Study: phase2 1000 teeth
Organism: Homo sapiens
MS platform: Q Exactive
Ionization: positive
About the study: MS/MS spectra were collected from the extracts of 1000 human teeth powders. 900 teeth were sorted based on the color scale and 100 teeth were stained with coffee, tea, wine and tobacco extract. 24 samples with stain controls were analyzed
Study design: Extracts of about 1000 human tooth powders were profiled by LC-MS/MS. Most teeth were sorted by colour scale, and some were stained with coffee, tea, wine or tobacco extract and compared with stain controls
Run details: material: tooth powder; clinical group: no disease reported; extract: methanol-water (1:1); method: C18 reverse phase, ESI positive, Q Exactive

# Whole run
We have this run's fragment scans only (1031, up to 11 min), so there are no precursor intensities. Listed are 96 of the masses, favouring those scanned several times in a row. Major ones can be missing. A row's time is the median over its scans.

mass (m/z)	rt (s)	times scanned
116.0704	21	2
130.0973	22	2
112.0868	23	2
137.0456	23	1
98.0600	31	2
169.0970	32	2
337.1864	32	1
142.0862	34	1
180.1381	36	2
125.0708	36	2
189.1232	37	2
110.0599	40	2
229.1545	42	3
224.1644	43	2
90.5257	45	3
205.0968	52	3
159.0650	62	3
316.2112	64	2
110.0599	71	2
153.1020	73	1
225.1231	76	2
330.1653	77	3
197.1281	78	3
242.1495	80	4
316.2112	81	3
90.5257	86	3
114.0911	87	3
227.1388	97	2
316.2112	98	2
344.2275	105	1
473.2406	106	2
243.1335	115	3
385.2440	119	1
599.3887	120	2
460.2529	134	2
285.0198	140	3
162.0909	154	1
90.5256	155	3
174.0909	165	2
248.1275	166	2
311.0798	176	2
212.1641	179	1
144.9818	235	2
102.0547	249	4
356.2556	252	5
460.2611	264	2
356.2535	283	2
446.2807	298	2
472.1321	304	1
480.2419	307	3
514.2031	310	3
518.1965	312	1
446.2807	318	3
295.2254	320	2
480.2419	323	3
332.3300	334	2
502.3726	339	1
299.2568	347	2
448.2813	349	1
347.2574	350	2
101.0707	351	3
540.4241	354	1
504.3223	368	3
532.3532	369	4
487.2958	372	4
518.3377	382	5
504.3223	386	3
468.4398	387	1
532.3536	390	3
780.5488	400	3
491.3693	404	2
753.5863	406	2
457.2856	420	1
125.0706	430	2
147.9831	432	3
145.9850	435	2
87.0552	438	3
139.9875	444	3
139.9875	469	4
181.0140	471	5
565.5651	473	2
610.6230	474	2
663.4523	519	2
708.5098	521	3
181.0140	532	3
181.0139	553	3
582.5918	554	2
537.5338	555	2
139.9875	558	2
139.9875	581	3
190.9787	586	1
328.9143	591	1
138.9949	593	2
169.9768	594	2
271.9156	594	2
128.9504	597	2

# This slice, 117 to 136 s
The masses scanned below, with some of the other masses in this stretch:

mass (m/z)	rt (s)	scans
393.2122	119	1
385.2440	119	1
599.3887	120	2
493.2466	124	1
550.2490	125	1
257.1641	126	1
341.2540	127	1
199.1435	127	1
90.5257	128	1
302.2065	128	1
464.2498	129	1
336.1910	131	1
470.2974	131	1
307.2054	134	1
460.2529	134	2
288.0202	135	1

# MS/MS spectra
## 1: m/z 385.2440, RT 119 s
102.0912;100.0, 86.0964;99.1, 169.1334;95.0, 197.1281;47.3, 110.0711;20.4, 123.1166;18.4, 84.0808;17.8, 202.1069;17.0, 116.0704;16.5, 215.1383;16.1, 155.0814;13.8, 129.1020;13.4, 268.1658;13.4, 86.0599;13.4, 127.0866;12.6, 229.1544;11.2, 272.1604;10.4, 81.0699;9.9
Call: Best ion formula, uncertain: C18H33N4O5+. A better scan would help confirm this.
Assigned peaks:
81.0699 C6H9+
84.0808 C5H10N+
86.0599 C4H8NO+
86.0964 C5H12N+
102.0912 C5H12NO+
110.0711 C5H8N3+
116.0704 C5H10NO2+
123.1166 C9H15+
127.0866 C6H11N2O+
129.1020 C6H13N2O+
155.0814 C7H11N2O2+
169.1334 C9H17N2O+
197.1281 C10H17N2O2+ (C8H16N2O3 lost)
202.1069 C9H16NO4+ (C9H17N3O lost)
215.1383 C10H19N2O3+ (C8H14N2O2 lost)
229.1544 C11H21N2O3+ (C7H12N2O2 lost)
268.1658 C13H22N3O3+ (C5H11NO2 lost)
272.1604 C12H22N3O4+ (C6H11NO lost)

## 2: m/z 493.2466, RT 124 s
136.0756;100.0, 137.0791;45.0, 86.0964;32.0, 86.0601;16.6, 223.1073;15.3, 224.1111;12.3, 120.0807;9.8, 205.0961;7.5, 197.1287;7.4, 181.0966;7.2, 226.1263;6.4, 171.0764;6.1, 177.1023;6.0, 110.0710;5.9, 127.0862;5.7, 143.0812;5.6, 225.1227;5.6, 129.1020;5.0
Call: Best ion formula, uncertain: C23H34N5O7+. What was isolated is the M+1 isotope of that ion.

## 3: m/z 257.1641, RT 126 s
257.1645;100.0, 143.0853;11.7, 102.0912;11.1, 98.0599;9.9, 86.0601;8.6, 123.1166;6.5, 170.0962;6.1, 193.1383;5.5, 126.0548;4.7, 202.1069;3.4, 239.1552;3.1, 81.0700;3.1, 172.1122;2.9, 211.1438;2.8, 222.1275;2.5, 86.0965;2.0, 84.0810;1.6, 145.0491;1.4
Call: Best ion formula, uncertain: C16H21N2O+. Another ion of the same compound would help confirm this.
Assigned peaks:
81.0700 C6H9+ (C10H12N2O lost)
84.0810 C5H10N+ (C11H11NO lost)
86.0601 C4H8NO+ (C12H13N lost)
86.0965 C5H12N+ (C11H9NO lost)
98.0599 C5H8NO+ (C11H13N lost)
102.0912 C5H12NO+ (C11H9N lost)
123.1166 C9H15+ (C7H6N2O lost)
143.0853 C11H11+ (C5H10N2O lost)
170.0962 C12H12N+ (C4H9NO lost)
172.1122 C12H14N+ (C4H7NO lost)
222.1275 C16H16N+ (H2O + NH3 lost)
239.1552 C16H19N2+ (H2O lost)
257.1645 C16H21N2O+ (precursor)

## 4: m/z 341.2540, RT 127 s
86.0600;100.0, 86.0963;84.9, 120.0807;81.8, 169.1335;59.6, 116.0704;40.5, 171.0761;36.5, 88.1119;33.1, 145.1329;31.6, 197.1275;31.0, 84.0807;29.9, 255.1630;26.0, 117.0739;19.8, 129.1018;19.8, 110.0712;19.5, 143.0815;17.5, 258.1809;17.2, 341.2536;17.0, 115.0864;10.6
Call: C17H33N4O3+; most likely C17H32N4O3 as [M+H]+. No structure assigned. A better scan would help confirm this.
Assigned peaks:
84.0807 C5H10N+
86.0600 C4H8NO+
86.0963 C5H12N+
88.1119 C5H14N+
110.0712 C5H8N3+
115.0864 C5H11N2O+
116.0704 C5H10NO2+
120.0807 C8H10N+
129.1018 C6H13N2O+
143.0815 C6H11N2O2+ (C11H22N2O lost)
145.1329 C7H17N2O+ (C10H16N2O2 lost)
169.1335 C9H17N2O+ (C8H16N2O2 lost)
171.0761 C7H11N2O3+ (C10H22N2 lost)
197.1275 C10H17N2O2+ (C7H16N2O lost)
258.1809 C12H24N3O3+ (C5H9N lost)
341.2536 C17H33N4O3+ (precursor)

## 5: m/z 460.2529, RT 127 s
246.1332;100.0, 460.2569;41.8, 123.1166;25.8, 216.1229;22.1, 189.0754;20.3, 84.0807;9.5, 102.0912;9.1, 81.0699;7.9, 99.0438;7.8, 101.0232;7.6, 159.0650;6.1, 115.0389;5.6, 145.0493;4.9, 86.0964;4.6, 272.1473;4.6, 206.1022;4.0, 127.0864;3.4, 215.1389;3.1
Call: C22H38NO9+; most likely C22H37NO9 as [M+H]+. No structure assigned.
Structure candidates for C22H37NO9 [M+H]+, most likely first:
COC(=O)CCC(=O)OC1CC(C)(C)N(CCOC(=O)CCC(=O)OCCO)C(C)(C)C1 (in silico), p=20%
none of these, p=80%
Assigned peaks:
81.0699 C6H9+
84.0807 C5H10N+
86.0964 C5H12N+
99.0438 C5H7O2+
101.0232 C4H5O3+
102.0912 C5H12NO+
115.0389 C5H7O3+
123.1166 C9H15+
145.0493 C6H9O4+
159.0650 C7H11O4+
189.0754 C8H13O5+
206.1022 C8H16NO5+
216.1229 C10H18NO4+
246.1332 C11H20NO5+
272.1473 C13H22NO5+ (C9H16O4 lost)
460.2569 C22H38NO9+ (precursor)

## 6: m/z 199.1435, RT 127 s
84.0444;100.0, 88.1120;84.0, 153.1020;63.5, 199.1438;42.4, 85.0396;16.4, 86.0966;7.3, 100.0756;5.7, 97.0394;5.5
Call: C10H19N2O2+; most likely C10H18N2O2 as [M+H]+. No structure assigned. Class: Carboxylic acids and derivatives.
Structure candidates for C10H18N2O2 [M+H]+, most likely first:
N-(3-methylbutyl)-5-oxopyrrolidine-2-carboxamide, CC(C)CCNC(=O)C1CCC(=O)N1 (in silico), p=6%
CCC(C)CNC(=O)C1CCC(=O)N1 (in silico), p=5%
none of these, p=89%
Assigned peaks:
84.0444 C4H6NO+ (C6H13NO lost)
85.0396 C3H5N2O+ (C7H14O lost)
86.0966 C5H12N+ (C5H7NO2 lost)
88.1120 C5H14N+ (C5H5NO2 lost)
97.0394 C4H5N2O+ (C6H14O lost)
100.0756 C5H10NO+ (C5H9NO lost)
153.1020 C8H13N2O+ (C2H6O lost)
199.1438 C10H19N2O2+ (precursor)

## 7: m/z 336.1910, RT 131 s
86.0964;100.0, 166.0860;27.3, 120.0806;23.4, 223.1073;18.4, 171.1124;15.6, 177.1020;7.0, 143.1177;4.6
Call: Tentatively Ile-Gly-Phe, CCC(C)C(N)C(=O)NCC(=O)NC(Cc1ccccc1)C(=O)O or a related isomer (C17H25N3O4, [M+H]+). Class: Polypeptides.
Assigned peaks:
86.0964 C5H12N+
120.0806 C8H10N+
143.1177 C7H15N2O+ (C10H11NO3 lost)
166.0860 C9H12NO2+ (C8H14N2O2 lost)
171.1124 C8H15N2O2+ (C9H11NO2 lost)
177.1020 C10H13N2O+ (C7H13NO3 lost)
223.1073 C11H15N2O3+ (C6H11NO lost)

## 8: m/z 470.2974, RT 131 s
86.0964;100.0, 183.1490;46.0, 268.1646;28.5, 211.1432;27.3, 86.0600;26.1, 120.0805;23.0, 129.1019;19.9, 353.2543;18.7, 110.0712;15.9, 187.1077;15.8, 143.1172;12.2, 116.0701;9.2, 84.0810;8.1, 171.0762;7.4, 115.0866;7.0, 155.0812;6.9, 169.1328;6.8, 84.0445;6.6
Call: C22H40N5O6+; most likely C22H39N5O6 as [M+H]+. No structure assigned. Class: Polypeptides. A better scan would help confirm this.
Structure candidates for C22H39N5O6 [M+H]+, most likely first:
CC(C)CC(NC(=O)CNC(=O)C(CC(C)C)NC(=O)C1CCCN1)C(=O)NC(C)C(=O)O, p=25%
none of these, p=75%
Assigned peaks:
84.0445 C4H6NO+
84.0810 C5H10N+
86.0600 C4H8NO+
86.0964 C5H12N+
110.0712 C5H8N3+
115.0866 C5H11N2O+
116.0701 C5H10NO2+
120.0805 C8H10N+
129.1019 C6H13N2O+
143.1172 C7H15N2O+
155.0812 C7H11N2O2+
169.1328 C9H17N2O+
171.0762 C7H11N2O3+
183.1490 C10H19N2O+
187.1077 C8H15N2O3+
211.1432 C11H19N2O2+
268.1646 C13H22N3O3+
353.2543 C18H33N4O3+ (C4H7NO3 lost)

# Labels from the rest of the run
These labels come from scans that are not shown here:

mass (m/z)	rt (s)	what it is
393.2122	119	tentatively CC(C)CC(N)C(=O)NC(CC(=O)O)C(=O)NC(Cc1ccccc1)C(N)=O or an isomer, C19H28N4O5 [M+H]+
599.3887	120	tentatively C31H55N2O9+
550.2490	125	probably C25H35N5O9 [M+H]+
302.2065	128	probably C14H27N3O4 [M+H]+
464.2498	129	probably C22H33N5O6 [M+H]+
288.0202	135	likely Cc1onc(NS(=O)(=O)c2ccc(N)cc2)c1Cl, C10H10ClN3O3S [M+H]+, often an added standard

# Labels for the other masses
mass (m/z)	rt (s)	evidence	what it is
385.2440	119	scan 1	tentatively C18H33N4O5+
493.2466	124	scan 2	perhaps an isotope peak of C23H34N5O7+
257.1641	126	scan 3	tentatively C16H21N2O+
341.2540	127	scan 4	probably C17H32N4O3 [M+H]+
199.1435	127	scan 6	probably C10H18N2O2 [M+H]+
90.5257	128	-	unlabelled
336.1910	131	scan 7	tentatively Ile-Gly-Phe or an isomer, C17H25N3O4 [M+H]+
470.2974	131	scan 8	probably C22H39N5O6 [M+H]+
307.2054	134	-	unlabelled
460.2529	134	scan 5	probably C22H37NO9 [M+H]+